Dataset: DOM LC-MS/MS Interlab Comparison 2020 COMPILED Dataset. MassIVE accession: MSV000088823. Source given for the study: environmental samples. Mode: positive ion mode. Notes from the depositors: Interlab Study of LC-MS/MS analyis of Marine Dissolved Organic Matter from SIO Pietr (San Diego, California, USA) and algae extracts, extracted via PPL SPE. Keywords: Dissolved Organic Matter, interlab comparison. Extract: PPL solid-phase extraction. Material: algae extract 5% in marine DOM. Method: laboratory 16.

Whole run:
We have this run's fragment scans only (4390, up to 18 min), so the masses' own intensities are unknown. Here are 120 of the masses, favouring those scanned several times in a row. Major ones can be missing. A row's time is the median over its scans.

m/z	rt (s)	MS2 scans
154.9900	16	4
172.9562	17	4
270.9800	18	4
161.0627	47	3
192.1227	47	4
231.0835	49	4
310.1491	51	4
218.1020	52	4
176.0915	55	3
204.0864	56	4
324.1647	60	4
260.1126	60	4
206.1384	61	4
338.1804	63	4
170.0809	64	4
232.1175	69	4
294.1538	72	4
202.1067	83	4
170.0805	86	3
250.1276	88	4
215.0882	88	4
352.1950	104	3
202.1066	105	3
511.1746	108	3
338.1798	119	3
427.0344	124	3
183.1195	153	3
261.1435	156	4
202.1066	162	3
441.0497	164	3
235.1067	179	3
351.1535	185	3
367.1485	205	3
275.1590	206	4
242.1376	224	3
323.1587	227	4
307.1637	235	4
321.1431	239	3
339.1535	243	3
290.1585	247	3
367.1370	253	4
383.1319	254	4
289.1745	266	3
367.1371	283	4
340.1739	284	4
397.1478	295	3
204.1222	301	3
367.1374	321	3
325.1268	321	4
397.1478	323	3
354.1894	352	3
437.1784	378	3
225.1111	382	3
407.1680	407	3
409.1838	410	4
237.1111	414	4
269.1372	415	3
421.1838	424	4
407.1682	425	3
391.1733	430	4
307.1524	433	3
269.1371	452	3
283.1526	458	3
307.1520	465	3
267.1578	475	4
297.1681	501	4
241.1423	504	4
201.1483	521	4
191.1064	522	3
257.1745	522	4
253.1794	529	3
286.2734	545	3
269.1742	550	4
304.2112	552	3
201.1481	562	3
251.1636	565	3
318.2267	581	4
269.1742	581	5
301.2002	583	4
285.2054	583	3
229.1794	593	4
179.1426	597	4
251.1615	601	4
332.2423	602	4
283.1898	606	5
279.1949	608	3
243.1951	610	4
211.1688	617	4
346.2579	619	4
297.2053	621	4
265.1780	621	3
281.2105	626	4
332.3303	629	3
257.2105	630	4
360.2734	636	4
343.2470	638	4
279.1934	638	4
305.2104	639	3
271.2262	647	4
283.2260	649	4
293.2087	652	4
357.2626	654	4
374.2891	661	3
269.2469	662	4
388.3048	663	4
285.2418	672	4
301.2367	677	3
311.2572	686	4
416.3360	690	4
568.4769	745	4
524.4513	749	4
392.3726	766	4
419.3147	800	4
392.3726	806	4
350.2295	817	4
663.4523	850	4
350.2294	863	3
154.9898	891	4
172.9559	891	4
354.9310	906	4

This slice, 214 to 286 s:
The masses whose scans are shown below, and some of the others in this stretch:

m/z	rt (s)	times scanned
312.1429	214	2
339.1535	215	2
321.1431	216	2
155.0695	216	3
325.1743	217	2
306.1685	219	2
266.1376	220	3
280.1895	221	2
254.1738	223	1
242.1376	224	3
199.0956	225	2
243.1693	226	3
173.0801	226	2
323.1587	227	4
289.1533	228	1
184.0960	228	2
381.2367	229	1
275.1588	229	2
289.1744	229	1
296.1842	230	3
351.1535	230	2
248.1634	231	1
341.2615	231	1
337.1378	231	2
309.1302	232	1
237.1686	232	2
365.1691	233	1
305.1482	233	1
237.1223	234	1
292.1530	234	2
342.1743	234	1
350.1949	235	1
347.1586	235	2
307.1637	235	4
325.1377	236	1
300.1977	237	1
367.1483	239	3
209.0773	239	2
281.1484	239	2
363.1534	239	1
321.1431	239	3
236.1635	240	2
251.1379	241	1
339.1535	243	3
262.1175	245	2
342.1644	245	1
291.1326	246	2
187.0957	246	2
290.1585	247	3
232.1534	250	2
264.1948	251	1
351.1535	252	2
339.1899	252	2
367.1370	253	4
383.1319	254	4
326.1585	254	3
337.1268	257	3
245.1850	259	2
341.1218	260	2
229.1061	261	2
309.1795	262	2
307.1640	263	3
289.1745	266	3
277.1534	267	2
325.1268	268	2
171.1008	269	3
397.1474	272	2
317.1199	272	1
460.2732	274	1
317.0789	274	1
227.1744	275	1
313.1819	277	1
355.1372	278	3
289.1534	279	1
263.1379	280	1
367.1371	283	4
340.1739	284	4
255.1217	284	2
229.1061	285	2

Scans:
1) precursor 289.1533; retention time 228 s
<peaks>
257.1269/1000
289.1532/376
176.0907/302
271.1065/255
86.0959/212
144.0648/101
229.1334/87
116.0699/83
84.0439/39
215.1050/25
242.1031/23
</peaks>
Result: Tentatively COC(=O)c1ccc(C)cc1C1=NC(C)(C(C)C)C(=O)N1 or a related isomer (C16H20N2O3, [M+H]+). (p = 0.64).
Candidates for C16H20N2O3 [M+H]+, with the chance of each:
COC(=O)c1ccc(C)cc1C1=NC(C)(C(C)C)C(=O)N1 (31%)
Imazamethabenz methyl (meta), COC(=O)c1cc(C)ccc1C1=NC(C)(C(C)C)C(=O)N1 (16%)
Rollipyrrole, C=CC1=C(C)C(=O)NC1(C=C1NC(=O)C(CC)=C1C)OC (6%)
CCC1=C(C)C(=O)NC1=Cc1[nH]c(C)c(C(=O)OC)c1C (4%)
something else (43%)
Annotated peaks:
289.1532 precursor
257.1269 C15H17N2O2+ loss of CH4O
229.1334 C14H17N2O+ loss of C2H4O2
144.0648 C6H10NO3+ loss of C10H11N
116.0699 C5H10NO2+ loss of C11H11NO
86.0959 C5H12N+

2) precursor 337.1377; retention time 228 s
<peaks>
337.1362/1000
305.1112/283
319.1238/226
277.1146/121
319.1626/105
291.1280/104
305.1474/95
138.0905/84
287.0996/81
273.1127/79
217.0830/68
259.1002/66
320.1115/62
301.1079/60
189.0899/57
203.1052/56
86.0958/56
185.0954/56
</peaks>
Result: Neutral losses: NH3 to 320.1115, CH4O to 305.1112. Small ions: 86.0958 C5H12N+. Possible markers: 86.0958 (leucine or isoleucine immonium). No confident formula. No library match.

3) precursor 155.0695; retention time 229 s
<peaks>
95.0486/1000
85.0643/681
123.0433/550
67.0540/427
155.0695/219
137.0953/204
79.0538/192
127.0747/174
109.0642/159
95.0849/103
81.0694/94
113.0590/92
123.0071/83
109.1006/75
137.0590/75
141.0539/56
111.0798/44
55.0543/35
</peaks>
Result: Tentative composition C8H11O3+. A better scan would help confirm this. (p = 0.77).
Annotated peaks:
155.0695 precursor
141.0539 C7H9O3+ loss of CH2
137.0590 C8H9O2+ loss of H2O
127.0747 C7H11O2+ loss of CO
123.0433 C7H7O2+ loss of CH4O
113.0590 C6H9O2+ loss of C2H2O
111.0798 C7H11O+ loss of CO2
109.0642 C7H9O+ loss of CH2O2
95.0486 C6H7O+ loss of C2H4O2
85.0643 C5H9O+ loss of C3H2O2
81.0694 C6H9+ loss of C2H2O3
79.0538 C6H7+ loss of C2H4O3
67.0540 C5H7+ loss of C3H4O3

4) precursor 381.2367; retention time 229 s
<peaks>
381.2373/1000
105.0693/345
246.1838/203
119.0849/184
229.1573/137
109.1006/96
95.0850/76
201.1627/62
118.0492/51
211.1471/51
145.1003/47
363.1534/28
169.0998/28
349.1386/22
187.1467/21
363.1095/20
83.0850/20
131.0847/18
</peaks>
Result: Tentative composition C20H33N2O5+. This ion alone may not settle the call. (p = 0.53).
Annotated peaks:
381.2373 precursor
246.1838 C16H24NO+ loss of C4H9NO4
229.1573 C16H21O+ loss of C4H12N2O4
201.1627 C15H21+ loss of C5H12N2O5
187.1467 C14H19+ loss of C6H14N2O5
169.0998 C13H13+
145.1003 C11H13+
131.0847 C10H11+
119.0849 C9H11+
118.0492 C4H8NO3+
109.1006 C8H13+
105.0693 C8H9+
95.0850 C7H11+
83.0850 C6H11+

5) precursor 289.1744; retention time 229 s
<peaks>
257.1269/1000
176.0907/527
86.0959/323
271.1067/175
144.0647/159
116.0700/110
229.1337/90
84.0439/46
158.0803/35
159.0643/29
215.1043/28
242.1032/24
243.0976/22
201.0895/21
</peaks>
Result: Ion C13H25N2O5+, likely [M+H]+ of C13H24N2O5; structure open.

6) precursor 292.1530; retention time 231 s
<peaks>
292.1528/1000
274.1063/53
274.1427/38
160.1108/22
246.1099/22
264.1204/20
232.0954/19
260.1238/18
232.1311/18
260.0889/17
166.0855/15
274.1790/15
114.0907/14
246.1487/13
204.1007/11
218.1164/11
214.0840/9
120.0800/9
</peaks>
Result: Tentative composition C16H22NO4+. (p = 0.60).
Annotated peaks:
292.1528 precursor
274.1427 C16H20NO3+ loss of H2O
246.1487 C15H20NO2+ loss of CH2O2
232.0954 C13H14NO3+ loss of C3H8O
218.1164 C13H16NO2+ loss of C3H6O2
204.1007 C12H14NO2+ loss of C4H8O2
166.0855 C9H12NO2+ loss of C7H10O2
160.1108 C11H14N+ loss of C5H8O4
120.0800 C8H10N+ loss of C8H12O4
114.0907 C6H12NO+ loss of C10H10O3

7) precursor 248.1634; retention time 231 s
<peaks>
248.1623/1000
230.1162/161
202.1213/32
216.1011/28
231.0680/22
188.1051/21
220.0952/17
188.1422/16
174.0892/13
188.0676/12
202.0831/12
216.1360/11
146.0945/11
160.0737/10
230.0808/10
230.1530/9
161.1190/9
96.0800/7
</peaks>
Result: Tentative composition C15H22NO2+. A better scan would help confirm this.

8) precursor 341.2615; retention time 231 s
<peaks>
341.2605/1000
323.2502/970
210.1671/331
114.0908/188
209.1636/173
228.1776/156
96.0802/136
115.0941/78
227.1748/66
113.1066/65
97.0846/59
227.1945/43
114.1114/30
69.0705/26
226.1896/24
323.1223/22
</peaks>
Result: Tentative composition C18H34N3O3+. The selected precursor is its M+1 isotope peak.

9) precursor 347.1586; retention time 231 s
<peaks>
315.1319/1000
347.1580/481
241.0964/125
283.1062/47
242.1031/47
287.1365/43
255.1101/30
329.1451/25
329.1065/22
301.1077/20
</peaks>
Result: Tentatively COc1cc(-c2nc3c(n2O)C(=O)CC(C)(C)C3)cc(OC)c1OC or a related isomer (C18H22N2O5, [M+H]+). (p = 0.52).
Annotated peaks:
347.1580 precursor
315.1319 C17H19N2O4+ loss of CH4O
283.1062 C16H15N2O3+
241.0964 C14H13N2O2+ loss of C4H10O3

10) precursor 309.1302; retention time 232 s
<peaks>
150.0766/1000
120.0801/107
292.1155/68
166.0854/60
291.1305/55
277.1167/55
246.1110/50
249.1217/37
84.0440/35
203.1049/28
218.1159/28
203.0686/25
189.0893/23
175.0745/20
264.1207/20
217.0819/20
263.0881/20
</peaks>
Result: Ion C12H17N6O4+, likely [M+H]+ of C12H16N6O4; structure open. A better scan would help confirm this. (p = 0.84).
Candidates for C12H16N6O4 [M+H]+, with the chance of each:
CNC(=O)C1OC(n2cnc3c(NC)ncnc32)C(O)C1O (22%)
something else (78%)
Annotated peaks:
166.0854 C9H12NO2+ loss of C3H5N5O2
150.0766 C6H8N5+ loss of C6H9NO4
120.0801 C8H10N+ loss of C4H7N5O4

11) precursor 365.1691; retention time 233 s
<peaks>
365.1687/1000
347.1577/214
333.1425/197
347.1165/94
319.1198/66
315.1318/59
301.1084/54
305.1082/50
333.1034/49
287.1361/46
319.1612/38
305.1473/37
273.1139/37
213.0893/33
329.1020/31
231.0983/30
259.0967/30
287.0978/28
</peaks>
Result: Composition C18H25N2O6+; not identified further. A better scan would help confirm this. (p = 0.94).
Annotated peaks:
365.1687 precursor
347.1577 C18H23N2O5+ loss of H2O
333.1425 C17H21N2O5+ loss of CH4O
315.1318 C17H19N2O4+
305.1473 C16H21N2O4+ loss of C2H4O2
287.1361 C13H21NO6+•
259.0967 C15H15O4+ loss of C3H10N2O2
213.0893 C14H13O2+ loss of C4H12N2O4

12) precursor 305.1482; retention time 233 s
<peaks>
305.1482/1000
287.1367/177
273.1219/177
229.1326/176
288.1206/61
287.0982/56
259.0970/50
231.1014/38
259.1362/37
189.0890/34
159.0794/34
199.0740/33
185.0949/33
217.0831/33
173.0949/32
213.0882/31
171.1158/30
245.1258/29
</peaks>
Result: Composition C16H21N2O4+; not identified further. A better scan would help confirm this. (p = 0.95).
Candidates, with the chance of each:
Tomaymycin, CC=C1CC2C(OC)Nc3cc(O)c(OC)cc3C(=O)N2C1 as [M+H]+ (24%)
Lycorine, OC1C=C2CCN3Cc4cc5c(cc4C(C1O)C23)OCO5 as [M+NH4]+ (5%)
something else (71%)
Annotated peaks:
305.1482 precursor
273.1219 C15H17N2O3+ loss of CH4O
231.1014 C14H15O3+ loss of C2H6N2O
229.1326 C14H17N2O+ loss of C2H4O3
199.0740 C13H11O2+ loss of C3H10N2O2
185.0949 C13H13O+ loss of C3H8N2O3
173.0949 C12H13O+ loss of C4H8N2O3
171.1158 C13H15+ loss of C3H6N2O4
159.0794 C11H11O+ loss of C5H10N2O3

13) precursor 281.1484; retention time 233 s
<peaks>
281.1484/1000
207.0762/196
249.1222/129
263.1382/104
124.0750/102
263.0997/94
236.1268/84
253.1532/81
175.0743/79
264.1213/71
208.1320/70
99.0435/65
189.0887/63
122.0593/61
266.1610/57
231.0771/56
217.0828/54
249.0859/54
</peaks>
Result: Tentative composition C14H21N2O4+. (p = 0.79).
Annotated peaks:
281.1484 precursor
264.1213 C14H18NO4+ loss of NH3
263.1382 C14H19N2O3+ loss of H2O
253.1532 C13H21N2O3+ loss of CO
249.1222 C13H17N2O3+ loss of CH4O
236.1268 C13H18NO3+ loss of CH3NO
208.1320 C12H18NO2+ loss of C2H3NO2
207.0762 C10H11N2O3+ loss of C4H10O
175.0743 C11H11O2+ loss of C3H10N2O2
124.0750 C7H10NO+ loss of C7H11NO3
122.0593 C7H8NO+ loss of C7H13NO3
99.0435 C5H7O2+ loss of C9H14N2O2

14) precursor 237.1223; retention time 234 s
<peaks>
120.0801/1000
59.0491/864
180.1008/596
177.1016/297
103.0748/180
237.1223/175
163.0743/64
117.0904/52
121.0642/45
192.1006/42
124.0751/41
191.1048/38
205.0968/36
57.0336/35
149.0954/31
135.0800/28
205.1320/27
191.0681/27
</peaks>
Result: Tentatively methyl (2S)-2-[(2-aminoacetyl)amino]-3-phenylpropanoate, COC(=O)C(Cc1ccccc1)NC(=O)CN or a related isomer (C12H16N2O3, [M+H]+). (p = 0.53). Likely class: Carboxylic acids and derivatives.
Annotated peaks:
237.1223 precursor
192.1006 C11H14NO2+ loss of CH3NO
180.1008 C10H14NO2+ loss of C2H3NO
177.1016 C10H13N2O+ loss of C2H4O2
163.0743 C10H11O2+ loss of C2H6N2O
124.0751 C7H10NO+ loss of C5H7NO2
121.0642 C8H9O+ loss of C4H8N2O2
120.0801 C8H10N+ loss of C4H7NO3
117.0904 C6H13O2+ loss of C6H4N2O
103.0748 C5H11O2+ loss of C7H6N2O
59.0491 C3H7O+ loss of C9H10N2O2

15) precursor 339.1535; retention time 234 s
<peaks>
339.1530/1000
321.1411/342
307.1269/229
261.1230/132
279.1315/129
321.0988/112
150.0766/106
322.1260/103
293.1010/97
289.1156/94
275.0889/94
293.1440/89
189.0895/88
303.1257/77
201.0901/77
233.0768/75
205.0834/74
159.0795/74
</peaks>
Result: Composition C16H23N2O6+; not identified further. A better scan would help confirm this. (p = 0.95).
Annotated peaks:
339.1530 precursor
307.1269 C15H19N2O5+ loss of CH4O
293.1010 C15H17O6+ loss of CH6N2
261.1230 C14H17N2O3+ loss of C2H6O3
233.0768 C8H13N2O6+ loss of C8H10
201.0901 C13H13O2+ loss of C3H10N2O4
189.0895 C12H13O2+ loss of C4H10N2O4
159.0795 C11H11O+ loss of C5H12N2O5
150.0766 C5H12NO4+ loss of C11H11NO2

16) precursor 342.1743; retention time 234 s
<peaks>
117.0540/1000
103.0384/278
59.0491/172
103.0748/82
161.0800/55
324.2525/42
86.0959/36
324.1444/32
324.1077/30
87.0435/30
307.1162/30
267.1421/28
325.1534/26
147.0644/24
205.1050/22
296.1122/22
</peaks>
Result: [M+NH4]+ of C13H24O9; best candidate, uncertain: COC(=O)COCCOCCOCCOCCOCC(=O)O. (p = 0.57).
Candidates for C13H24O9 [M+NH4]+, with the chance of each:
COC(=O)COCCOCCOCCOCCOCC(=O)O (57%)
something else (43%)
Annotated peaks:
161.0800 C7H13O4+ loss of C6H15NO5
117.0540 C5H9O3+
103.0748 C5H11O2+
103.0384 C4H7O3+
59.0491 C3H7O+

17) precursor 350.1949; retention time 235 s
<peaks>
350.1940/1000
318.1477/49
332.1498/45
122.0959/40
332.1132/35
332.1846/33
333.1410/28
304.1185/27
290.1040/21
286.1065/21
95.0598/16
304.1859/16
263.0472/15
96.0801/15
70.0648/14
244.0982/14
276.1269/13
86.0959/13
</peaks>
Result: Tentative composition C19H28NO5+. A better scan would help confirm this.

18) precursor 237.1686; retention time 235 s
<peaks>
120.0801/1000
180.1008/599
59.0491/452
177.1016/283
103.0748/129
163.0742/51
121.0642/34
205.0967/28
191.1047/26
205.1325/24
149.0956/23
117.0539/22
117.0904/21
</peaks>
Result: Small ions: 120.0801 C8H10N+, 103.0748 C5H11O2+, 59.0491 C3H7O+. Possible markers: 120.0801 (phenylalanine immonium). No confident formula. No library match.

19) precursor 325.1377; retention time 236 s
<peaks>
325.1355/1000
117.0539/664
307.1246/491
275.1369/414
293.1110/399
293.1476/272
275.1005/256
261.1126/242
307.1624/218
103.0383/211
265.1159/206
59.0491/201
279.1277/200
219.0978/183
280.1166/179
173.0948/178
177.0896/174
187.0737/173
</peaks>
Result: Ion C15H21N2O6+, likely [M+H]+ of C15H20N2O6; structure open. A better scan would help confirm this. (p = 0.80).
Annotated peaks:
325.1355 precursor
293.1110 C14H17N2O5+ loss of CH4O
280.1166 C14H18NO5+ loss of CH3NO
275.1005 C14H15N2O4+
177.0896 C11H13O2+ loss of C4H8N2O4
173.0948 C12H13O+ loss of C3H8N2O5
117.0539 C5H9O3+
103.0383 C4H7O3+
59.0491 C3H7O+

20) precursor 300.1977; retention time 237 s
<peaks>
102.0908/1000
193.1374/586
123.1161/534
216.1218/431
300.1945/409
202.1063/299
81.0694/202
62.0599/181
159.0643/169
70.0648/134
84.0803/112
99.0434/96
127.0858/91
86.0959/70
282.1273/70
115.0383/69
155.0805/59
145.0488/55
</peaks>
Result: Small ions: 123.1161 C9H15+, 102.0908 C5H12NO+, 99.0434 C5H7O2+, 86.0959 C5H12N+, 84.0803 C5H10N+, 81.0694 C6H9+, 70.0648 C4H8N+, 62.0599 C2H8NO+. No confident formula. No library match.

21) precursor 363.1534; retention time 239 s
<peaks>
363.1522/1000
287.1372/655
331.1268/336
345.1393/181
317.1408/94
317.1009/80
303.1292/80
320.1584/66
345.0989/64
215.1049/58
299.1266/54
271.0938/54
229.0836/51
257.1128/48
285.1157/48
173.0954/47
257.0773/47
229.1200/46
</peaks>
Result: Tentative composition C18H23N2O6+. A better scan would help confirm this. (p = 0.82).
Annotated peaks:
363.1522 precursor
331.1268 C17H19N2O5+ loss of CH4O
317.1009 C17H17O6+ loss of CH6N2
287.1372 C16H19N2O3+ loss of C2H4O3
257.1128 C11H17N2O5+ loss of C7H6O
215.1049 C14H15O2+ loss of C4H8N2O4
173.0954 C12H13O+ loss of C6H10N2O5

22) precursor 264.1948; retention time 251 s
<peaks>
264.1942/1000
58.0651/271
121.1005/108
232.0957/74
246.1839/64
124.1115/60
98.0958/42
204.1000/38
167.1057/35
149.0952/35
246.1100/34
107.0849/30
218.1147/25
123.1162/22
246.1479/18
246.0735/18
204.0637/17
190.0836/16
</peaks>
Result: Ion C16H26NO2+, likely [M+H]+ of C16H25NO2; structure open. (p = 0.78).
Annotated peaks:
264.1942 precursor
246.1839 C16H24NO+ loss of H2O
167.1057 C10H15O2+ loss of C6H11N
149.0952 C10H13O+ loss of C6H13NO
124.1115 C8H14N+ loss of C8H12O2
123.1162 C9H15+ loss of C7H11NO2
121.1005 C9H13+ loss of C7H13NO2
107.0849 C8H11+ loss of C8H15NO2
98.0958 C6H12N+ loss of C10H14O2
58.0651 C3H8N+

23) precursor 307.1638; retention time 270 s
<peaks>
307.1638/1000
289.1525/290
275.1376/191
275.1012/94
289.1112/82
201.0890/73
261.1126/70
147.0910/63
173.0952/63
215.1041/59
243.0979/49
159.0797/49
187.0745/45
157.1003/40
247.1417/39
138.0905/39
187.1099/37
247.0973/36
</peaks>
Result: Composition C16H23N2O4+; not identified further. A better scan would help confirm this. (p = 0.95).
Annotated peaks:
307.1638 precursor
289.1525 C16H21N2O3+ loss of H2O
275.1376 C15H19N2O3+ loss of CH4O
187.0745 C12H11O2+ loss of C4H12N2O2
173.0952 C12H13O+ loss of C4H10N2O3
159.0797 C11H11O+ loss of C5H12N2O3
157.1003 C12H13+ loss of C4H10N2O4
147.0910 C9H11N2+ loss of C7H12O4
138.0905 C8H12NO+ loss of C8H11NO3

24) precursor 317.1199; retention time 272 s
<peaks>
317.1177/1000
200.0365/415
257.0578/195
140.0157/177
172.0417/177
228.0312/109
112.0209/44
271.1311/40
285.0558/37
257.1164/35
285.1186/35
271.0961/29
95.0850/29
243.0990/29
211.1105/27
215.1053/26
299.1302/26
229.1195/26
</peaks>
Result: Tentative composition C12H22NaO8+. This ion alone may not settle the call.

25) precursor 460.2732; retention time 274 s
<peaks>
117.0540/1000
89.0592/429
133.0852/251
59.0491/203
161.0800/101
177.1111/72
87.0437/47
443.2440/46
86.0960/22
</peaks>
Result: Likely COC(=O)COCCOCCOCCOCCOCCOCCOCCOCCO (C19H38O11, [M+NH4]+). (p = 0.73).
Candidates for C19H38O11 [M+NH4]+, with the chance of each:
COC(=O)COCCOCCOCCOCCOCCOCCOCCOCCO (73%)
O=C(O)CCOCCOCCOCCOCCOCCOCCOCCOCCO (5%)
something else (22%)
Annotated peaks:
177.1111 C8H17O4+ from *CCOCCOCCOCCO
161.0800 C7H13O4+
133.0852 C6H13O3+ from *CCOCCOCCO
117.0540 C5H9O3+
89.0592 C4H9O2+ from *CCOCCO
87.0437 C4H7O2+
59.0491 C3H7O+

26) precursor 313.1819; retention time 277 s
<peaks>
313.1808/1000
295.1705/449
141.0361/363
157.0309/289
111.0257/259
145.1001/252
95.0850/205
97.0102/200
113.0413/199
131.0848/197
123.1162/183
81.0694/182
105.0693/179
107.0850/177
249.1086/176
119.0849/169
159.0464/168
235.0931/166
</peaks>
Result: Neutral losses: H2O to 295.1705. Candidate ion formulas, none certain: C17H29O3S+, score 0.89. If C17H29O3S+: assigned product ions: 295.1705 C17H27O2S+, 159.0464 C7H11O2S+, 157.0309 C7H9O2S+, 145.1001 C11H13+, 141.0361 C7H9OS+, 131.0848 C10H11+, 123.1162 C9H15+, 119.0849 C9H11+, 113.0413 C6H9S+, 111.0257 C6H7S+, 107.0850 C8H11+, 105.0693 C8H9+, 97.0102 C5H5S+, 95.0850 C7H11+, 81.0694 C6H9+. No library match.

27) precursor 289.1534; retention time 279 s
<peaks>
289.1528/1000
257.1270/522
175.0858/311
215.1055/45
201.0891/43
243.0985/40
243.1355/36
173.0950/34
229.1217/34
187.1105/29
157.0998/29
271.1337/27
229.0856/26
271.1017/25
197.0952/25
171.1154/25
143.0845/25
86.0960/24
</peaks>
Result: Ion C16H21N2O3+, likely [M+H]+ of C16H20N2O3; structure open. (p = 0.76).
Candidates for C16H20N2O3 [M+H]+, with the chance of each:
COC(=O)c1ccc(C)cc1C1=NC(C)(C(C)C)C(=O)N1 (6%)
Imazamethabenz methyl (meta), COC(=O)c1cc(C)ccc1C1=NC(C)(C(C)C)C(=O)N1 (4%)
something else (90%)
Annotated peaks:
289.1528 precursor
257.1270 C15H17N2O2+ loss of CH4O
229.1217 C15H17O2+ loss of CH4N2O
229.0856 C14H13O3+ loss of C2H8N2
215.1055 C14H15O2+ loss of C2H6N2O
197.0952 C14H13O+ loss of C2H8N2O2
187.1105 C13H15O+ loss of C3H6N2O2
175.0858 C10H11N2O+ loss of C6H10O2
173.0950 C12H13O+ loss of C4H8N2O2
171.1154 C13H15+ loss of C3H6N2O3
157.0998 C12H13+ loss of C4H8N2O3
143.0845 C11H11+ loss of C5H10N2O3
86.0960 C5H12N+

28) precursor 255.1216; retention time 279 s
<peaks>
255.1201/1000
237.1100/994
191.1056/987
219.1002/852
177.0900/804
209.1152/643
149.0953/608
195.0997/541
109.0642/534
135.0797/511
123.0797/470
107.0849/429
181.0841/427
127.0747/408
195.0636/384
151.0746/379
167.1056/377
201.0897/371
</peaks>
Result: Neutral losses: H2O to 237.1100, 2 H2O to 219.1002, CH2O2 to 209.1152, CH2O2 + H2O to 191.1056. Small ions: 127.0747 C7H11O2+, 109.0642 C7H9O+, 107.0849 C8H11+. No confident formula. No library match.

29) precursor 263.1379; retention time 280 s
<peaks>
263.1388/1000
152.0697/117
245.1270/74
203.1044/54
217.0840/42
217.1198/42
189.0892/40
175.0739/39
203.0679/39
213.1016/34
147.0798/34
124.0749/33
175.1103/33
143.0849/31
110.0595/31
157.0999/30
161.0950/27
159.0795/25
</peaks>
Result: Tentative composition C14H19N2O3+. A better scan would help confirm this. (p = 0.83).
Annotated peaks:
263.1388 precursor
245.1270 C14H17N2O2+ loss of H2O
213.1016 C13H13N2O+
175.1103 C12H15O+ loss of C2H4N2O2
175.0739 C11H11O2+ loss of C3H8N2O
161.0950 C11H13O+ loss of C3H6N2O2
159.0795 C11H11O+ loss of C3H8N2O2
157.0999 C12H13+ loss of C2H6N2O3
152.0697 C8H10NO2+ loss of C6H9NO
147.0798 C10H11O+ loss of C4H8N2O2
143.0849 C11H11+ loss of C3H8N2O3
124.0749 C7H10NO+ loss of C7H9NO2
110.0595 C6H8NO+ loss of C8H11NO2

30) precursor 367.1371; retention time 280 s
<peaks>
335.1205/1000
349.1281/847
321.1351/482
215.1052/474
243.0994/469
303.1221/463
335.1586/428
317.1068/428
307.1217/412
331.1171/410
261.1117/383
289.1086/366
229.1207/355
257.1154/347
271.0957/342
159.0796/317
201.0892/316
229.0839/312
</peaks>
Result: Neutral losses: CH2O2 + H2O to 303.1221. No confident formula. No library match.

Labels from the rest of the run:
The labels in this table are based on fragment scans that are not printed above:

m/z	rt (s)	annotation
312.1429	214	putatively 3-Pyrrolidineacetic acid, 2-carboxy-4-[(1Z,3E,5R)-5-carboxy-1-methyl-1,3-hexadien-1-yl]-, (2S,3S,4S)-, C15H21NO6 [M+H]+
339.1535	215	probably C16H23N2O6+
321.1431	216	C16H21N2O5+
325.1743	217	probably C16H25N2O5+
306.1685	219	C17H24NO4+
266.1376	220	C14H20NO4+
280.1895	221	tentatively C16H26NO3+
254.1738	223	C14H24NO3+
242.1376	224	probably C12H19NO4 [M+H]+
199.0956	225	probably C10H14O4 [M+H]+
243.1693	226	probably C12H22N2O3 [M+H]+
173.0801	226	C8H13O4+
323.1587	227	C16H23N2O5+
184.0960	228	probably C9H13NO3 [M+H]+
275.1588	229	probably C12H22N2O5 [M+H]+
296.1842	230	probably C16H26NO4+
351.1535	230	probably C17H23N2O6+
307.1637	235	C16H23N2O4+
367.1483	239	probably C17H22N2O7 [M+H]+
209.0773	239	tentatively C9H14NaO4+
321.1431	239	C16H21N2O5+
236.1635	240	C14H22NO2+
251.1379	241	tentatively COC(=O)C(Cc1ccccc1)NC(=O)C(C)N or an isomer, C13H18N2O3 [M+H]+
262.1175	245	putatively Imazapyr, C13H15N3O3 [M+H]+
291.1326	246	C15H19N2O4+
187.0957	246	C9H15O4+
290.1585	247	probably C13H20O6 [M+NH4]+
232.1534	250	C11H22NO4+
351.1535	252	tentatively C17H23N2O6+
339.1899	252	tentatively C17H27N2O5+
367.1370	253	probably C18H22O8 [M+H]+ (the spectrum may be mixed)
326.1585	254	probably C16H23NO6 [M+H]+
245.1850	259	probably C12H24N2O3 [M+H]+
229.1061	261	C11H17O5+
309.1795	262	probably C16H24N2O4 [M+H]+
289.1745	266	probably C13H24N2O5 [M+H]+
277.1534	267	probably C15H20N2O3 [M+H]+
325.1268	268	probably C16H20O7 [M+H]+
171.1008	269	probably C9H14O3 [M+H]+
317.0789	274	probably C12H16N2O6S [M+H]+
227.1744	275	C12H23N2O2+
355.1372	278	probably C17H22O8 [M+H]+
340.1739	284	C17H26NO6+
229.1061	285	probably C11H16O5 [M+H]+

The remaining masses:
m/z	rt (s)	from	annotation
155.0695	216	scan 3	tentatively C8H11O3+
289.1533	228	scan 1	tentatively COC(=O)c1ccc(C)cc1C1=NC(C)(C(C)C)C(=O)N1 or an isomer, C16H20N2O3 [M+H]+
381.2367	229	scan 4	tentatively C20H33N2O5+
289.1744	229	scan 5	probably C13H24N2O5 [M+H]+
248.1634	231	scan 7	tentatively C15H22NO2+
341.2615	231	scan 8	perhaps an isotope peak of C18H34N3O3+
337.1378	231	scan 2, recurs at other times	unlabelled (perhaps background, or a peak's tail)
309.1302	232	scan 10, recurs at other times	probably C12H16N6O4 [M+H]+ (perhaps background, or a peak's tail)
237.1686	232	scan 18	unlabelled
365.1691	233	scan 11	probably C18H25N2O6+
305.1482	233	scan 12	probably C16H21N2O4+
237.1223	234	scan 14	tentatively methyl (2S)-2-[(2-aminoacetyl)amino]-3-phenylpropanoate or an isomer, C12H16N2O3 [M+H]+
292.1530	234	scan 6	tentatively C16H22NO4+
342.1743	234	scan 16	tentatively COC(=O)COCCOCCOCCOCCOCC(=O)O, C13H24O9 [M+NH4]+, usually a lab contaminant
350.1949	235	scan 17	tentatively C19H28NO5+
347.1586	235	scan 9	tentatively COc1cc(-c2nc3c(n2O)C(=O)CC(C)(C)C3)cc(OC)c1OC or an isomer, C18H22N2O5 [M+H]+
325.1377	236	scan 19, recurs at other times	probably C15H20N2O6 [M+H]+ (perhaps background, or a peak's tail)
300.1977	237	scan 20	unlabelled
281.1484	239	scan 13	tentatively C14H21N2O4+
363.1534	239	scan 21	tentatively C18H23N2O6+
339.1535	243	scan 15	probably C16H23N2O6+
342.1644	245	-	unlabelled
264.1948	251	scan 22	probably C16H25NO2 [M+H]+
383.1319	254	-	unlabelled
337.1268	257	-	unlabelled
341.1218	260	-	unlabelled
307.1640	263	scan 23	probably C16H23N2O4+
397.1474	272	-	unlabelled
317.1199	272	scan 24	tentatively C12H22NaO8+
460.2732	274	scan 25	likely COC(=O)COCCOCCOCCOCCOCCOCCOCCOCCO, C19H38O11 [M+NH4]+, usually a lab contaminant
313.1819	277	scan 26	unlabelled
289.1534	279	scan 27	probably C16H20N2O3 [M+H]+
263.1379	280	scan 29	tentatively C14H19N2O3+
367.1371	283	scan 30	unlabelled
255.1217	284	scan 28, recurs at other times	unlabelled (perhaps background, or a peak's tail)